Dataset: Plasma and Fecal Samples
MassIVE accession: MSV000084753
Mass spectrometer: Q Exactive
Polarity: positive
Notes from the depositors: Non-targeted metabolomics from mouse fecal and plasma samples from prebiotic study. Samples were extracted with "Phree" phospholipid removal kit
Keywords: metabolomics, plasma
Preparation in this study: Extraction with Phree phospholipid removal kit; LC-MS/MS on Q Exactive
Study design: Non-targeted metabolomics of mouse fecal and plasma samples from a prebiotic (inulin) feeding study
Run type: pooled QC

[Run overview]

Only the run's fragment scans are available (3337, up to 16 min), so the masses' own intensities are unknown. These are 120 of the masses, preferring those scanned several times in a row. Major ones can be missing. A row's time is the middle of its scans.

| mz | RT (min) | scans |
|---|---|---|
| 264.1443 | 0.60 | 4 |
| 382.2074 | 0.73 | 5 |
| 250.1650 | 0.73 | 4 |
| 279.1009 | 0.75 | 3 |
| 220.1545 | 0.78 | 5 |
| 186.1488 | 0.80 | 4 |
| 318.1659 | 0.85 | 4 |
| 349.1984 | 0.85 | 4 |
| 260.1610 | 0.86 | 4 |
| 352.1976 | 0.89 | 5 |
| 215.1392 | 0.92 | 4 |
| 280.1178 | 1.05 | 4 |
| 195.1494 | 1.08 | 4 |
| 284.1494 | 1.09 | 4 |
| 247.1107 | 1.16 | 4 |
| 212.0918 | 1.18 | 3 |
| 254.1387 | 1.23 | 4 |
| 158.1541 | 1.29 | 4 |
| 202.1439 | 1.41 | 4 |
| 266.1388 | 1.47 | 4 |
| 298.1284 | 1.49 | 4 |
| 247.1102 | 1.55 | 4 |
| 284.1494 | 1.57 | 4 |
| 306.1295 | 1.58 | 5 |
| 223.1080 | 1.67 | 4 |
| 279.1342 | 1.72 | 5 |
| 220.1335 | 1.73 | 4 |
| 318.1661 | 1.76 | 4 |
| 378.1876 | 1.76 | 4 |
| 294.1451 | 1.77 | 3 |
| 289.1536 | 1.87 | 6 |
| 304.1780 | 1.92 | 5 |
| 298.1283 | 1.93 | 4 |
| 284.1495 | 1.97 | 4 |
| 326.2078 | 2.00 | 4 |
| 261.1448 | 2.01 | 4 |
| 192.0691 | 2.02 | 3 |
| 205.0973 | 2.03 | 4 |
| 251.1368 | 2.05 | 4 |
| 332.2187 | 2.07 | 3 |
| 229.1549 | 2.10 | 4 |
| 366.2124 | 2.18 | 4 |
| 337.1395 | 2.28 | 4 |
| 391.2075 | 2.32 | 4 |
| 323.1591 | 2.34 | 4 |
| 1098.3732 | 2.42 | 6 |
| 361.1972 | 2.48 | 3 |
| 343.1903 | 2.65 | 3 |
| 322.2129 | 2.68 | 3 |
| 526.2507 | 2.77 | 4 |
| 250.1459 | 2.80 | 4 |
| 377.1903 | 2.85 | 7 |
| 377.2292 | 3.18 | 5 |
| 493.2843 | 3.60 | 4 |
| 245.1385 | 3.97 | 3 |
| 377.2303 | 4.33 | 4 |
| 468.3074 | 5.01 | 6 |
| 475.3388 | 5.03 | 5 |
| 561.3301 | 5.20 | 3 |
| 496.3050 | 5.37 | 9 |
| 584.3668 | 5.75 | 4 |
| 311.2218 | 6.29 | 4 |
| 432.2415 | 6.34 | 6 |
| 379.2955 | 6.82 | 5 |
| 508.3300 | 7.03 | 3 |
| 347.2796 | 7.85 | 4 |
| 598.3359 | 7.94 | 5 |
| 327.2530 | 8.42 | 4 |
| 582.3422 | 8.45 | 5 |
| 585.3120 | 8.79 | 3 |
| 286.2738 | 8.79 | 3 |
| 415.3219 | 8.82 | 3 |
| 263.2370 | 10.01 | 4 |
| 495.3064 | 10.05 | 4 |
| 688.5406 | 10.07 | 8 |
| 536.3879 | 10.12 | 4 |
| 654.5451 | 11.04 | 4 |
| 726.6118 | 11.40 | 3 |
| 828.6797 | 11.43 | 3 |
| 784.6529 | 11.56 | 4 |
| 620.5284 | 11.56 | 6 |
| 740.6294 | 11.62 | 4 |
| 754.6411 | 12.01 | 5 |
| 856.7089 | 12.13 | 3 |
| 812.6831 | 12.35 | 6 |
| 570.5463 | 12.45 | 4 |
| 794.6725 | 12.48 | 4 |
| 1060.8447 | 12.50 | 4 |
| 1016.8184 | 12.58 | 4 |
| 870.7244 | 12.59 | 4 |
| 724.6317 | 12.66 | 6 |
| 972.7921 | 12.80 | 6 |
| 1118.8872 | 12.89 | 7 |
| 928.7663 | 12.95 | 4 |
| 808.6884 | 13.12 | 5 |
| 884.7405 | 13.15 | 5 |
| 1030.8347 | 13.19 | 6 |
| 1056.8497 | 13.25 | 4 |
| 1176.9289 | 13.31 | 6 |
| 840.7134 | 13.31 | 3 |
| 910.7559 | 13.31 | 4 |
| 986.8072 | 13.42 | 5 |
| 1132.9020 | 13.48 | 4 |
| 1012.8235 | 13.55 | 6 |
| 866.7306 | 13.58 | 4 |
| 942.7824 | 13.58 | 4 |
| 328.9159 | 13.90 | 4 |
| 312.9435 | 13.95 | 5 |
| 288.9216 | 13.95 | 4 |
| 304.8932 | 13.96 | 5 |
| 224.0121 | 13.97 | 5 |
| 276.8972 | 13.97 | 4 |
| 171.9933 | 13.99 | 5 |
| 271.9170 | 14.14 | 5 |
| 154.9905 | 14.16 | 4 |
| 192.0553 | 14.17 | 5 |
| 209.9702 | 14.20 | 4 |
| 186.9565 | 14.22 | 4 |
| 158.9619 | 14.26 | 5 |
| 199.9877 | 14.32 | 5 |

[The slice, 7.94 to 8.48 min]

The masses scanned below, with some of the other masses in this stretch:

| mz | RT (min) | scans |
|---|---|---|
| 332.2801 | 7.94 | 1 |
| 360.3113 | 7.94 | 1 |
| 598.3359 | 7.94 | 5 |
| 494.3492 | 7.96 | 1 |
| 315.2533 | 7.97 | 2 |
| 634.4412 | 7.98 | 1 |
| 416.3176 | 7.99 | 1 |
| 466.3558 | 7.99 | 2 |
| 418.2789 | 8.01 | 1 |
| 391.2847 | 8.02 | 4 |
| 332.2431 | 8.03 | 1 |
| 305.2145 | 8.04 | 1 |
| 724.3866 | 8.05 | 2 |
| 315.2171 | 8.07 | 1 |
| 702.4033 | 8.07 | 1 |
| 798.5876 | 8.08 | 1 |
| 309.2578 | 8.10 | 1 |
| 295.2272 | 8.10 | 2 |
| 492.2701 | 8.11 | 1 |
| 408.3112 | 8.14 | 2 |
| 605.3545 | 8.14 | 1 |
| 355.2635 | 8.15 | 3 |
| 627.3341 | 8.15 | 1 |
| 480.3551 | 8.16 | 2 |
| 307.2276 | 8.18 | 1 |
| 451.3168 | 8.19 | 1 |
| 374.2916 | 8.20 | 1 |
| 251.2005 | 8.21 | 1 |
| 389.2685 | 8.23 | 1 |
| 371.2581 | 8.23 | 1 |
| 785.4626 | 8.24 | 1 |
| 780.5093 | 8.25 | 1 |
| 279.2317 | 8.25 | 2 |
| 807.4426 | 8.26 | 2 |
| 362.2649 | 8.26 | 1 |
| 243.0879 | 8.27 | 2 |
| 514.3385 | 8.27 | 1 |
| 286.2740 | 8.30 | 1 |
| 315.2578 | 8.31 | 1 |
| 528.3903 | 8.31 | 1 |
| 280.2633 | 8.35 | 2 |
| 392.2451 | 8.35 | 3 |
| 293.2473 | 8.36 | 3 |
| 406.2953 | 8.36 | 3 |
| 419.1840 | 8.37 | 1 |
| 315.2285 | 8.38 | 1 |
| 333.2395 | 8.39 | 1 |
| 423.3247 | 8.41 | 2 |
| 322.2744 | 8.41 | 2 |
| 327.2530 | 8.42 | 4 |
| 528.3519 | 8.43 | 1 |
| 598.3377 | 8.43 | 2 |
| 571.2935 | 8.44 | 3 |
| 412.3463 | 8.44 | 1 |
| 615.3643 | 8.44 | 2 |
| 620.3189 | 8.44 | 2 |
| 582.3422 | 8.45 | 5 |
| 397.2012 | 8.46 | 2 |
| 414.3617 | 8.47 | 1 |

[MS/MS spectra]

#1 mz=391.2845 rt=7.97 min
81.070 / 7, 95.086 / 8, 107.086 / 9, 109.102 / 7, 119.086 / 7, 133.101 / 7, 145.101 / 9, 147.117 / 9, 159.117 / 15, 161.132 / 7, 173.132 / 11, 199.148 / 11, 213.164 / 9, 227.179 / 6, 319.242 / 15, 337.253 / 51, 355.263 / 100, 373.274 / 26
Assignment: Ion formula C24H39O4+; adduct and structure open. Likely class: Steroids and steroid derivatives.
Peak assignments: 81.070: C6H9+; 95.086: C7H11+; 107.086: C8H11+; 109.102: C8H13+; 119.086: C9H11+; 133.101: C10H13+; 145.101: C11H13+; 147.117: C11H15+; 159.117: C12H15+; 161.132: C12H17+; 173.132: C13H17+; 199.148: C15H19+ (loss of C9H20O4); 213.164: C16H21+ (loss of C8H18O4); 227.179: C17H23+ (loss of C7H16O4); 319.242: C24H31+; 337.253: C24H33O+ (loss of 3 H2O); 355.263: C24H35O2+ (loss of 2 H2O); 373.274: C24H37O3+ (loss of H2O)

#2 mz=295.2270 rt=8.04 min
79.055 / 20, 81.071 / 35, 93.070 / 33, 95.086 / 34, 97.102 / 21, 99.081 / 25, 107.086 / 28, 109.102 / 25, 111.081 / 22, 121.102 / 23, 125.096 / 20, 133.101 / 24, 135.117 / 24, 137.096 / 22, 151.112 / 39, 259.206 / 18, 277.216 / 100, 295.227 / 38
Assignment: Likely formula C18H30O3 ([M+H]+, ion C18H31O3+).
Peak assignments: 79.055: C6H7+; 81.071: C6H9+; 93.070: C7H9+; 95.086: C7H11+; 97.102: C7H13+ (loss of C11H18O3); 99.081: C6H11O+ (loss of C12H20O2); 107.086: C8H11+ (loss of C10H20O3); 109.102: C8H13+ (loss of C10H18O3); 111.081: C7H11O+ (loss of C11H20O2); 121.102: C9H13+ (loss of C9H18O3); 125.096: C8H13O+ (loss of C10H18O2); 133.101: C10H13+ (loss of C8H18O3); 135.117: C10H15+ (loss of C8H16O3); 137.096: C9H13O+ (loss of C9H18O2); 151.112: C10H15O+ (loss of C8H16O2); 259.206: C18H27O+ (loss of 2 H2O); 277.216: C18H29O2+ (loss of H2O); 295.227: C18H31O3+ precursor

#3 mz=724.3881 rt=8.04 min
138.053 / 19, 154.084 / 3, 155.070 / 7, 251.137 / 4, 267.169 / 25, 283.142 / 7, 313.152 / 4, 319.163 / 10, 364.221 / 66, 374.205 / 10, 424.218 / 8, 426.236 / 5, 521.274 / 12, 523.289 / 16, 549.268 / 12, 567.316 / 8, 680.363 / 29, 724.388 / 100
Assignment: Ion formula probably C36H55N5NaO9+. This ion alone may not settle the call.
Peak assignments: 138.053: C5H9NNaO2+; 154.084: C6H13NNaO2+; 155.070: C8H11O3+; 251.137: C11H20N2NaO3+; 267.169: C12H24N2NaO3+; 549.268: C28H38N4NaO6+ (loss of C8H17NO3); 724.388: C36H55N5NaO9+ precursor

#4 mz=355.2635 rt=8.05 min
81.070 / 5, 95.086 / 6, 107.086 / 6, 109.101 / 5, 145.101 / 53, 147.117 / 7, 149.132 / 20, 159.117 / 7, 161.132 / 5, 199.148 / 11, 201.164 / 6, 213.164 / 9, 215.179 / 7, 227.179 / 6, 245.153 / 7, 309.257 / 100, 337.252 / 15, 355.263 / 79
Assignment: Ion formula C24H35O2+; adduct and structure open. Likely class: Steroids and steroid derivatives. May be an in-source fragment.
Peak assignments: 81.070: C6H9+; 95.086: C7H11+; 107.086: C8H11+; 109.101: C8H13+; 145.101: C11H13+; 147.117: C11H15+; 149.132: C11H17+; 159.117: C12H15+ (loss of C12H20O2); 161.132: C12H17+ (loss of C12H18O2); 199.148: C15H19+ (loss of C9H16O2); 201.164: C15H21+ (loss of C9H14O2); 213.164: C16H21+ (loss of C8H14O2); 215.179: C16H23+ (loss of C8H12O2); 227.179: C17H23+ (loss of C7H12O2); 245.153: C16H21O2+ (loss of C8H14); 309.257: C23H33+ (loss of CH2O2); 337.252: C24H33O+ (loss of H2O); 355.263: C24H35O2+ precursor

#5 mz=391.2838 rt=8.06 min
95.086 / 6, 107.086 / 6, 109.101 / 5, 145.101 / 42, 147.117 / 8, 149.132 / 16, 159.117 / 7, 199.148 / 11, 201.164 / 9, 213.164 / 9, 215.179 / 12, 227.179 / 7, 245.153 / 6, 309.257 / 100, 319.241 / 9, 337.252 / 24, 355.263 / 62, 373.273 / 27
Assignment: Putatively 12-Ketolithocholic acid (C24H38O4, [M+H]+): CC(CCC(=O)O)C1CCC2C3CCC4CC(O)CCC4(C)C3CC(=O)C12C. Compound class: Lipids and lipid-like molecules > Steroids and steroid derivatives.
Peak assignments: 95.086: C7H11+; 107.086: C8H11+; 109.101: C8H13+; 145.101: C11H13+; 147.117: C11H15+; 149.132: C11H17+; 159.117: C12H15+; 199.148: C15H19+ (loss of C9H20O4); 201.164: C15H21+ (loss of C9H18O4); 213.164: C16H21+ (loss of C8H18O4); 215.179: C16H23+ (loss of C8H16O4); 227.179: C17H23+ (loss of C7H16O4); 245.153: C16H21O2+ (loss of C8H18O2); 309.257: C23H33+; 319.241: C24H31+; 337.252: C24H33O+ (loss of 3 H2O); 355.263: C24H35O2+ (loss of 2 H2O); 373.273: C24H37O3+ (loss of H2O)

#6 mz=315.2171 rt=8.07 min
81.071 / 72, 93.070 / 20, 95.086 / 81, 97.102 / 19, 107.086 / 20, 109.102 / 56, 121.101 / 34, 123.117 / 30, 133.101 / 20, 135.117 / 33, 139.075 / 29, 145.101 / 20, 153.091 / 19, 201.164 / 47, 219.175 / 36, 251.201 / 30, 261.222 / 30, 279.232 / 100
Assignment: Likely formula C17H30O5 ([M+H]+, ion C17H31O5+).
Peak assignments: 81.071: C6H9+; 93.070: C7H9+; 95.086: C7H11+; 97.102: C7H13+; 107.086: C8H11+; 109.102: C8H13+; 121.101: C9H13+ (loss of C8H18O5); 123.117: C9H15+ (loss of C8H16O5); 133.101: C10H13+; 135.117: C10H15+ (loss of C7H16O5); 139.075: C8H11O2+ (loss of C9H20O3); 145.101: C11H13+; 153.091: C9H13O2+ (loss of C8H18O3); 201.164: C15H21+; 219.175: C15H23O+; 251.201: C16H27O2+ (loss of CH2O2 + H2O)

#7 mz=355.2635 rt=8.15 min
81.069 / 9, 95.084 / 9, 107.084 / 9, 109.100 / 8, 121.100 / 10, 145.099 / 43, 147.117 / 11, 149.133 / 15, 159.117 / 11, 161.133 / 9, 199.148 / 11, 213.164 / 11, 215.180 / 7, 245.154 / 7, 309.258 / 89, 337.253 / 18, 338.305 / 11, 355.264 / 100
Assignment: Ion formula C24H35O2+; adduct and structure open. Likely class: Steroids and steroid derivatives. May be an in-source fragment.
Peak assignments: 147.117: C11H15+; 149.133: C11H17+; 159.117: C12H15+ (loss of C12H20O2); 161.133: C12H17+ (loss of C12H18O2); 199.148: C15H19+ (loss of C9H16O2); 213.164: C16H21+ (loss of C8H14O2); 215.180: C16H23+ (loss of C8H12O2); 245.154: C16H21O2+ (loss of C8H14); 309.258: C23H33+ (loss of CH2O2); 337.253: C24H33O+ (loss of H2O); 355.264: C24H35O2+ precursor

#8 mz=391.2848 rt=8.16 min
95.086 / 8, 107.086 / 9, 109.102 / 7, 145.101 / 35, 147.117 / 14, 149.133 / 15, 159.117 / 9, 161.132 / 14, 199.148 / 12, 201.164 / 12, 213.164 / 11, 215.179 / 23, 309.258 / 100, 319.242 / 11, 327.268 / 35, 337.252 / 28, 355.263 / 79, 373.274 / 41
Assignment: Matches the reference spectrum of 12-Ketolithocholic acid. Formula C24H38O4, ion [M+H]+, structure C12(C)CCC(O)CC1CCC1C2CC(=O)C2(C)C(C(C)CCC(=O)O)CCC12. (Steroids and steroid derivatives).
Peak assignments: 95.086: C7H11+; 107.086: C8H11+; 109.102: C8H13+; 145.101: C11H13+; 147.117: C11H15+; 149.133: C11H17+; 159.117: C12H15+; 161.132: C12H17+; 199.148: C15H19+ (loss of C9H20O4); 201.164: C15H21+ (loss of C9H18O4); 213.164: C16H21+ (loss of C8H18O4); 215.179: C16H23+ (loss of C8H16O4); 309.258: C23H33+; 319.242: C24H31+; 327.268: C23H35O+ (loss of CH2O2 + H2O); 337.252: C24H33O+ (loss of 3 H2O); 355.263: C24H35O2+ (loss of 2 H2O); 373.274: C24H37O3+ (loss of H2O)

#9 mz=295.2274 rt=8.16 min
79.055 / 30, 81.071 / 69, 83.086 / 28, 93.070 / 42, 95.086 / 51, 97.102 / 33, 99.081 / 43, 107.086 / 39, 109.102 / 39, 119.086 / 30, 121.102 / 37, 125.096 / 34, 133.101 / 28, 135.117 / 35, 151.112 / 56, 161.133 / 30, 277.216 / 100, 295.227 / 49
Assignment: Ion formula C18H31O3+; adduct and structure open.
Peak assignments: 79.055: C6H7+; 81.071: C6H9+; 83.086: C6H11+; 93.070: C7H9+; 95.086: C7H11+; 97.102: C7H13+ (loss of C11H18O3); 99.081: C6H11O+ (loss of C12H20O2); 107.086: C8H11+ (loss of C10H20O3); 109.102: C8H13+ (loss of C10H18O3); 119.086: C9H11+ (loss of C9H20O3); 121.102: C9H13+ (loss of C9H18O3); 125.096: C8H13O+ (loss of C10H18O2); 133.101: C10H13+ (loss of C8H18O3); 135.117: C10H15+ (loss of C8H16O3); 151.112: C10H15O+ (loss of C8H16O2); 161.133: C12H17+ (loss of C6H14O3); 277.216: C18H29O2+ (loss of H2O); 295.227: C18H31O3+ precursor

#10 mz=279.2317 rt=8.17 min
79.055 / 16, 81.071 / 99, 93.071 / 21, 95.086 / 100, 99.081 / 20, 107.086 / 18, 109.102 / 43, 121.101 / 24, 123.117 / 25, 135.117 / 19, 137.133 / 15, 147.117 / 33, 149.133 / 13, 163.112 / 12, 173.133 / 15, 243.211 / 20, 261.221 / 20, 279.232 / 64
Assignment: Probably FA 18:3, C18H30O2, as [M+H]+.
Peak assignments: 79.055: C6H7+; 81.071: C6H9+ (loss of C12H22O2); 93.071: C7H9+ (loss of C11H22O2); 95.086: C7H11+ (loss of C11H20O2); 99.081: C6H11O+ (loss of C12H20O); 107.086: C8H11+ (loss of C10H20O2); 109.102: C8H13+ (loss of C10H18O2); 121.101: C9H13+ (loss of C9H18O2); 123.117: C9H15+ (loss of C9H16O2); 135.117: C10H15+ (loss of C8H16O2); 137.133: C10H17+ (loss of C8H14O2); 147.117: C11H15+ (loss of C7H16O2); 149.133: C11H17+ (loss of C7H14O2); 163.112: C11H15O+ (loss of C7H16O); 243.211: C18H27+ (loss of 2 H2O); 261.221: C18H29O+ (loss of H2O); 279.232: C18H31O2+ precursor

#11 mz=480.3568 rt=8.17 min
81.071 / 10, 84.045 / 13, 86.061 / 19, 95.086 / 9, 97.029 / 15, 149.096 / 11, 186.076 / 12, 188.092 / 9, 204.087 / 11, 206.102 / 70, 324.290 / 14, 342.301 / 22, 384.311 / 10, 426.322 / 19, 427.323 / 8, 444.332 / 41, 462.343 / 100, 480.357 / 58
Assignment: Fragments with one fitting formula: 149.096 C10H13O+, 97.029 C5H5O2+, 95.086 C7H11+, 86.061 C4H8NO+, 84.045 C4H6NO+, 81.071 C6H9+. No confident formula. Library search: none.

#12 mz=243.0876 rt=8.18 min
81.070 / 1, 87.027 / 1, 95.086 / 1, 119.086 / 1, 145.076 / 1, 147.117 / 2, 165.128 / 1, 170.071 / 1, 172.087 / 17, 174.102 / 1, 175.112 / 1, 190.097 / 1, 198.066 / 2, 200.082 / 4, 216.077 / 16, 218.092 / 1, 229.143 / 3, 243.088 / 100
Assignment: [M+H]+, C12H10N4O2, Cc1cc2nc3nc(O)nc(O)c3nc2cc1C, lumichrome [level 2] Isomers are not excluded. Belongs to Organoheterocyclic compounds > Pteridines and derivatives.
Peak assignments: 172.087: C10H10N3+ (loss of C2HNO2); 198.066: C11H8N3O+ (loss of CH3NO); 200.082: C11H10N3O+ (loss of HNCO); 216.077: C11H10N3O2+ (loss of HCN); 243.088: C12H11N4O2+ precursor

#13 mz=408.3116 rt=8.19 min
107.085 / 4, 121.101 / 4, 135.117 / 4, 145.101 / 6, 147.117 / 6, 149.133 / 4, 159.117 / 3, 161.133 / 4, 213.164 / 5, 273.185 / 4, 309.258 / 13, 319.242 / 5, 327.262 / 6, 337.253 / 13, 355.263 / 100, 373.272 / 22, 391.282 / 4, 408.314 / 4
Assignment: Tentatively 12-Ketolithocholic acid, CC(CCC(=O)O)C1CCC2C3CCC4CC(O)CCC4(C)C3CC(=O)C12C (C24H38O4, [M+NH4]+). Likely class: Steroids and steroid derivatives.
Peak assignments: 145.101: C11H13+; 147.117: C11H15+; 213.164: C16H21+; 309.258: C23H33+; 319.242: C24H31+; 337.253: C24H33O+; 355.263: C24H35O2+ (loss of 2 H2O + NH3); 408.314: C24H42NO4+ precursor
Possible structures for C24H38O4 [M+NH4]+ (probability): 12-Ketolithocholic acid, CC(CCC(=O)O)C1CCC2C3CCC4CC(O)CCC4(C)C3CC(=O)C12C 55%; 7beta-Hydroxy-12-oxo-5beta-cholan-24-oic Acid, CC(CCC(=O)O)C1CCC2C3C(O)CC4CCCCC4(C)C3CC(=O)C12C 7%; 3a,7k-chenodeoxy-cholic-acid, CC(CCC(=O)O)C1CCC2C3C(=O)CC4CC(O)CCC4(C)C3CCC12C 6%; not listed 32%

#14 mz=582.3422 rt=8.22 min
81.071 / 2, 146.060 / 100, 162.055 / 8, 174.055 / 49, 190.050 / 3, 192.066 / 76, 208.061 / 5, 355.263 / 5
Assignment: Likely formula C34H47NO7 ([M+H]+, ion C34H48NO7+). Likely class: Steroids and steroid derivatives.
Peak assignments: 146.060: C9H8NO+; 162.055: C9H8NO2+; 174.055: C10H8NO2+; 192.066: C10H10NO3+; 208.061: C10H10NO4+; 355.263: C24H35O2+
Possible structures for C34H47NO7 [M+H]+ (probability): CC(CCC(=O)O)C1CCC2C3C(O)CC4CC(OC(=O)CC5C(=O)Nc6ccccc65)CCC4(C)C3CC(O)C12C (in silico) 17%; not listed 83%

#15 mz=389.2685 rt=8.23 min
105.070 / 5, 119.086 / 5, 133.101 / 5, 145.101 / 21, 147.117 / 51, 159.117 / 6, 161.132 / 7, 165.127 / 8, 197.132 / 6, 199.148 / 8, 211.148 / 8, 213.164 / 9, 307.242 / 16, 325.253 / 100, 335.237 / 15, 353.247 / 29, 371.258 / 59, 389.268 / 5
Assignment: Ion formula C24H37O4+; adduct and structure open. Likely class: Steroids and steroid derivatives.
Peak assignments: 105.070: C8H9+; 119.086: C9H11+; 133.101: C10H13+; 145.101: C11H13+; 147.117: C11H15+; 159.117: C12H15+; 161.132: C12H17+; 165.127: C11H17O+; 197.132: C15H17+ (loss of C9H20O4); 199.148: C15H19+ (loss of C9H18O4); 211.148: C16H19+ (loss of C8H18O4); 213.164: C16H21+ (loss of C8H16O4); 307.242: C23H31+; 325.253: C23H33O+ (loss of CH2O2 + H2O); 335.237: C24H31O+ (loss of 3 H2O); 353.247: C24H33O2+ (loss of 2 H2O); 371.258: C24H35O3+ (loss of H2O); 389.268: C24H37O4+ precursor

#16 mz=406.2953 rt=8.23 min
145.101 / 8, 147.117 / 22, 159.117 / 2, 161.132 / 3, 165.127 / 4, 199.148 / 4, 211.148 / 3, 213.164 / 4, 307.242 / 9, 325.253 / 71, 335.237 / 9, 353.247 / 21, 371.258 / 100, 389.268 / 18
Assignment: Ion formula C24H40NO4+; adduct and structure open. Likely class: Steroids and steroid derivatives.
Peak assignments: 145.101: C11H13+; 147.117: C11H15+; 165.127: C11H17O+; 307.242: C23H31+; 325.253: C23H33O+; 335.237: C24H31O+; 353.247: C24H33O2+ (loss of 2 H2O + NH3); 371.258: C24H35O3+ (loss of H2O + NH3); 389.268: C24H37O4+ (loss of NH3)

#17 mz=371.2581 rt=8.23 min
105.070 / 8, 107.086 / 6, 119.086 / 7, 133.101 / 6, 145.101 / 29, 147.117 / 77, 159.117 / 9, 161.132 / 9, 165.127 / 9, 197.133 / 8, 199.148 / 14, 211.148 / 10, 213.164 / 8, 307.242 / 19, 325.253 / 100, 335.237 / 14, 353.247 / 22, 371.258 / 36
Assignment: Ion formula C24H35O3+; adduct and structure open. Likely class: Steroids and steroid derivatives. May be an in-source fragment.
Peak assignments: 105.070: C8H9+; 107.086: C8H11+; 119.086: C9H11+; 133.101: C10H13+; 145.101: C11H13+; 147.117: C11H15+; 159.117: C12H15+; 161.132: C12H17+; 165.127: C11H17O+; 197.133: C15H17+ (loss of C9H18O3); 199.148: C15H19+ (loss of C9H16O3); 211.148: C16H19+ (loss of C8H16O3); 213.164: C16H21+ (loss of C8H14O3); 307.242: C23H31+ (loss of CH2O2 + H2O); 325.253: C23H33O+ (loss of CH2O2); 335.237: C24H31O+ (loss of 2 H2O); 353.247: C24H33O2+ (loss of H2O); 371.258: C24H35O3+ precursor

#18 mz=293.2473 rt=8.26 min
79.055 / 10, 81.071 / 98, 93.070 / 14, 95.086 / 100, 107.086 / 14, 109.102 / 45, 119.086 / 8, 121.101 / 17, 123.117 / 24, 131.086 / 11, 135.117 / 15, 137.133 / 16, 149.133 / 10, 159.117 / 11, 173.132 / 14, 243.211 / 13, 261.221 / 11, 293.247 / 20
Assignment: Ion formula C19H33O2+; adduct and structure open. Likely class: Fatty Acyls.
Peak assignments: 79.055: C6H7+; 81.071: C6H9+; 93.070: C7H9+; 95.086: C7H11+ (loss of C12H22O2); 107.086: C8H11+ (loss of C11H22O2); 109.102: C8H13+ (loss of C11H20O2); 119.086: C9H11+ (loss of C10H22O2); 121.101: C9H13+ (loss of C10H20O2); 123.117: C9H15+ (loss of C10H18O2); 131.086: C10H11+; 135.117: C10H15+ (loss of C9H18O2); 137.133: C10H17+ (loss of C9H16O2); 149.133: C11H17+ (loss of C8H16O2); 159.117: C12H15+; 243.211: C18H27+; 261.221: C18H29O+ (loss of CH4O); 293.247: C19H33O2+ precursor

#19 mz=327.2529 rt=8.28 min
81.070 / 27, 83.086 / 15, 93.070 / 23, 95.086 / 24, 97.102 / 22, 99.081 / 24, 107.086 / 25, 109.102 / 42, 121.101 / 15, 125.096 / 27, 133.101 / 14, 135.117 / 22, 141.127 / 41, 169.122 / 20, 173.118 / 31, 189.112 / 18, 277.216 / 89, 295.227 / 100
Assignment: Likely formula C19H34O4 ([M+H]+, ion C19H35O4+). Likely class: Fatty Acyls.
Peak assignments: 81.070: C6H9+; 83.086: C6H11+; 93.070: C7H9+; 95.086: C7H11+; 97.102: C7H13+; 99.081: C6H11O+; 107.086: C8H11+; 109.102: C8H13+; 121.101: C9H13+; 125.096: C8H13O+; 133.101: C10H13+; 135.117: C10H15+ (loss of C9H20O4); 141.127: C9H17O+ (loss of C10H18O3); 169.122: C10H17O2+ (loss of C9H18O2); 173.118: C9H17O3+ (loss of C10H18O); 189.112: C9H17O4+ (loss of C10H18); 277.216: C18H29O2+; 295.227: C18H31O3+ (loss of CH4O)
Possible structures for C19H34O4 [M+H]+ (probability): methyl 9,12-dioxooctadecanoate, CCCCCCC(=O)CCC(=O)CCCCCCCC(=O)OC 22%; methyl 8,11-dioxooctadecanoate, CCCCCCCC(=O)CCC(=O)CCCCCCC(=O)OC 3%; not listed 75%

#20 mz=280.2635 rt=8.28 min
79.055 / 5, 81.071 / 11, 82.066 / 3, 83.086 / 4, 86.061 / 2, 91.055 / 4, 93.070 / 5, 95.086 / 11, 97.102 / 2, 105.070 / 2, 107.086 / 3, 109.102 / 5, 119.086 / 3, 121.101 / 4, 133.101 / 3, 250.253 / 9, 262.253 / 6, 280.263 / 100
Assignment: Ion formula C18H34NO+; adduct and structure open.
Peak assignments: 79.055: C6H7+; 81.071: C6H9+ (loss of C12H25NO); 82.066: C5H8N+ (loss of C13H26O); 83.086: C6H11+ (loss of C12H23NO); 86.061: C4H8NO+ (loss of C14H26); 91.055: C7H7+; 93.070: C7H9+ (loss of C11H25NO); 95.086: C7H11+ (loss of C11H23NO); 97.102: C7H13+ (loss of C11H21NO); 105.070: C8H9+; 107.086: C8H11+ (loss of C10H23NO); 109.102: C8H13+ (loss of C10H21NO); 119.086: C9H11+; 121.101: C9H13+ (loss of C9H21NO); 133.101: C10H13+; 250.253: C17H32N+ (loss of CH2O); 262.253: C18H32N+ (loss of H2O); 280.263: C18H34NO+ precursor

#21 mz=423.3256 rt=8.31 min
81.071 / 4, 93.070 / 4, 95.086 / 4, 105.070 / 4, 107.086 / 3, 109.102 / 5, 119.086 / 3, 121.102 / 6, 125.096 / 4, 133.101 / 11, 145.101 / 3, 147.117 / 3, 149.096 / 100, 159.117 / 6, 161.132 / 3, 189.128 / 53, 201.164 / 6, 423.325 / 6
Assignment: Ion formula C29H43O2+; adduct and structure open. Likely class: Prenol lipids.
Peak assignments: 81.071: C6H9+; 105.070: C8H9+; 109.102: C8H13+; 121.102: C9H13+; 133.101: C10H13+; 149.096: C10H13O+; 159.117: C12H15+; 189.128: C13H17O+; 201.164: C15H21+; 423.325: C29H43O2+ precursor

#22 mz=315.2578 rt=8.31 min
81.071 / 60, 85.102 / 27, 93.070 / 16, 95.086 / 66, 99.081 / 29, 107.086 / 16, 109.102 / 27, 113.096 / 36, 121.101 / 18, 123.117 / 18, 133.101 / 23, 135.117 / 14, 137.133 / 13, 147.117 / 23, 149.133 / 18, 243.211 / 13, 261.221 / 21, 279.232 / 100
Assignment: Fragments with one fitting formula: 137.133 C10H17+, 123.117 C9H15+, 113.096 C7H13O+, 109.102 C8H13+, 107.086 C8H11+, 99.081 C6H11O+, 95.086 C7H11+, 93.070 C7H9+, 85.102 C6H13+, 81.071 C6H9+. No confident formula. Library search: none.

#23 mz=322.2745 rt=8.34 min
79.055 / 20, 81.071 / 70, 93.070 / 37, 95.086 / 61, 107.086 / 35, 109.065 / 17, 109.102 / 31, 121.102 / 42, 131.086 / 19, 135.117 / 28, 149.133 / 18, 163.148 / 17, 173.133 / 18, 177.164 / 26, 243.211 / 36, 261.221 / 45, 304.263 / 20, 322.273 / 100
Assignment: A weak lead: NAE 18:3, C20H35NO2, [M+H]+.
Peak assignments: 79.055: C6H7+; 81.071: C6H9+; 93.070: C7H9+; 95.086: C7H11+; 107.086: C8H11+; 109.065: C7H9O+; 109.102: C8H13+; 121.102: C9H13+; 131.086: C10H11+; 135.117: C10H15+ (loss of C10H21NO2); 149.133: C11H17+ (loss of C9H19NO2); 163.148: C12H19+ (loss of C8H17NO2); 173.133: C13H17+; 177.164: C13H21+ (loss of C7H15NO2); 243.211: C18H27+; 261.221: C18H29O+ (loss of C2H7NO); 304.263: C20H34NO+ (loss of H2O); 322.273: C20H36NO2+ precursor

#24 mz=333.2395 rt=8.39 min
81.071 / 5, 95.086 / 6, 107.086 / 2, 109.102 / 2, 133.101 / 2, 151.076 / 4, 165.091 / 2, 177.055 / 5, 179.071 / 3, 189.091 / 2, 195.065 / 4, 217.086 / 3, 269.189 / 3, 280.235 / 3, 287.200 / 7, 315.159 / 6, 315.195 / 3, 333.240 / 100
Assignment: Ion formula C19H34NaO3+; adduct and structure open. This ion alone may not settle the call.
Peak assignments: 81.071: C6H9+; 95.086: C7H11+; 107.086: C8H11+; 109.102: C8H13+; 133.101: C10H13+; 151.076: C9H11O2+; 165.091: C10H13O2+; 333.240: C19H34NaO3+ precursor

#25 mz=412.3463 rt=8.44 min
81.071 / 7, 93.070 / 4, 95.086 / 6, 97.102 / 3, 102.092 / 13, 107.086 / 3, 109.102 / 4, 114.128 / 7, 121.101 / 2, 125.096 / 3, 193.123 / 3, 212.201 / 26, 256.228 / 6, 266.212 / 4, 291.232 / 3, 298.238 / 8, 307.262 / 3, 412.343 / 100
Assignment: Fragments with one fitting formula: 125.096 C8H13O+, 121.101 C9H13+, 114.128 C7H16N+, 109.102 C8H13+, 107.086 C8H11+, 102.092 C5H12NO+, 97.102 C7H13+, 95.086 C7H11+, 93.070 C7H9+, 81.071 C6H9+. No confident formula. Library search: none.

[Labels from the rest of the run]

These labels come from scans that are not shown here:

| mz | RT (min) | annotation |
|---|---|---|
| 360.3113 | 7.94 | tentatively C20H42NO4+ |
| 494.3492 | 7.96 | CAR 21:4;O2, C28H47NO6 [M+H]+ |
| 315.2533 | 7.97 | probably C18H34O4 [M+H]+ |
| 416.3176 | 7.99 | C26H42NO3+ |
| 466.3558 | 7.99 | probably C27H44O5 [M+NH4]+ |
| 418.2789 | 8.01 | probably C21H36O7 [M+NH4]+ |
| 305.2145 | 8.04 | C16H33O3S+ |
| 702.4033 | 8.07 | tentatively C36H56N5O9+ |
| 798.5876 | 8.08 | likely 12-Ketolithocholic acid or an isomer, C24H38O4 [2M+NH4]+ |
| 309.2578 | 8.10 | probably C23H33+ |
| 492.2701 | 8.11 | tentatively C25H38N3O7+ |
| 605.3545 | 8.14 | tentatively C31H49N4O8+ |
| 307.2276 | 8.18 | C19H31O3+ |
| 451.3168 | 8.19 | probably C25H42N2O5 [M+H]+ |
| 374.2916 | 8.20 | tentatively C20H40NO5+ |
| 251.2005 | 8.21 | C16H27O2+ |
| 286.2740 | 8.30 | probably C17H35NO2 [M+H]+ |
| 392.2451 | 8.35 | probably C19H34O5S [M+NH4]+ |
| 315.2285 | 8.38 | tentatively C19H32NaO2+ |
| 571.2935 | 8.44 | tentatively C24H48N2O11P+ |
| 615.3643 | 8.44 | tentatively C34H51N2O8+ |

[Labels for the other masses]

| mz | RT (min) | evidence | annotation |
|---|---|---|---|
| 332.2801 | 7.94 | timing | probably [M+NH4]+ of the molecule that gives 315.2533 (C18H34O4) |
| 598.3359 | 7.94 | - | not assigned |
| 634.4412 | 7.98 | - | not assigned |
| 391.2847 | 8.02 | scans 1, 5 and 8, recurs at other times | putatively 12-Ketolithocholic acid, C24H38O4 [M+H]+ (perhaps background, or a peak's tail) |
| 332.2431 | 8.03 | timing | probably [M+NH4]+ of the molecule that gives 315.2171 (C17H30O5) |
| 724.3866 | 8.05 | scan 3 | tentatively C36H55N5NaO9+ |
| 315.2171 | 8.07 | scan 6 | probably C17H30O5 [M+H]+ |
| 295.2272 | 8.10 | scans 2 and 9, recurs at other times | probably C18H30O3 [M+H]+ (perhaps background, or a peak's tail) |
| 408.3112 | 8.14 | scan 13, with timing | probably [M+NH4]+ of the molecule that gives 798.5876 (likely 12-Ketolithocholic acid or an isomer) |
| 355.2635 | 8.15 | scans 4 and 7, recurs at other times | C24H35O2+ (perhaps background, or a peak's tail) |
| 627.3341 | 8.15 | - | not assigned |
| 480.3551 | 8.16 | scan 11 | not assigned |
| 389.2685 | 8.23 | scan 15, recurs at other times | C24H37O4+ (perhaps background, or a peak's tail) |
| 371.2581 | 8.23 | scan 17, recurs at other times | C24H35O3+ (perhaps background, or a peak's tail) |
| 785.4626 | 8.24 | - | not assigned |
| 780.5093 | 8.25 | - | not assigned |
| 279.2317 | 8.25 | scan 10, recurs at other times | likely FA 18:3, C18H30O2 [M+H]+ (perhaps background, or a peak's tail) |
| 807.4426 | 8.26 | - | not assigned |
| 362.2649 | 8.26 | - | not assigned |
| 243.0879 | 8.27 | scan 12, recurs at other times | putatively lumichrome, C12H10N4O2 [M+H]+ (perhaps background, or a peak's tail) |
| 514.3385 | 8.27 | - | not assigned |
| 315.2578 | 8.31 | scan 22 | not assigned |
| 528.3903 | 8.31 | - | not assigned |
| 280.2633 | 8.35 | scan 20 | C18H34NO+ |
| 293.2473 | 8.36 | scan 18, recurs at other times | C19H33O2+ (perhaps background, or a peak's tail) |
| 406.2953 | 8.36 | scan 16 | C24H40NO4+ |
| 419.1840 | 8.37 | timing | probably [M+2Na-H]+ of the molecule that gives 392.2451 (C19H34O5S) |
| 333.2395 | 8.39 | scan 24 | probably C19H34NaO3+ |
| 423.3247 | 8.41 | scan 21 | C29H43O2+ |
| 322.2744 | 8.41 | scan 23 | tentatively NAE 18:3, C20H35NO2 [M+H]+ |
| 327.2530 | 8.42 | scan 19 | probably C19H34O4 [M+H]+ |
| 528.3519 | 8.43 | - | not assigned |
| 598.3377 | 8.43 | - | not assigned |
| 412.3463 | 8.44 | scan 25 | not assigned |
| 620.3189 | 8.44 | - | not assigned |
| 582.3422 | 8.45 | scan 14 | probably C34H47NO7 [M+H]+ |
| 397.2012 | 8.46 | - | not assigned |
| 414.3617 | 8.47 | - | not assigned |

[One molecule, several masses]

- At 7.97 min, 2 masses probably come from one molecule, C18H34O4: 315.2533 [M+H]+ and 332.2801 [M+NH4]+.
- At 8.07 min, 2 masses probably come from one molecule, C17H30O5: 315.2171 [M+H]+ and 332.2431 [M+NH4]+.
- At 8.08 min, 2 masses probably come from one molecule, likely 12-Ketolithocholic acid or an isomer (C24H38O4): 798.5876 [2M+NH4]+ and 408.3112 [M+NH4]+.
- At 8.35 min, 2 masses probably come from one molecule, C19H34O5S: 392.2451 [M+NH4]+ and 419.1840 [M+2Na-H]+.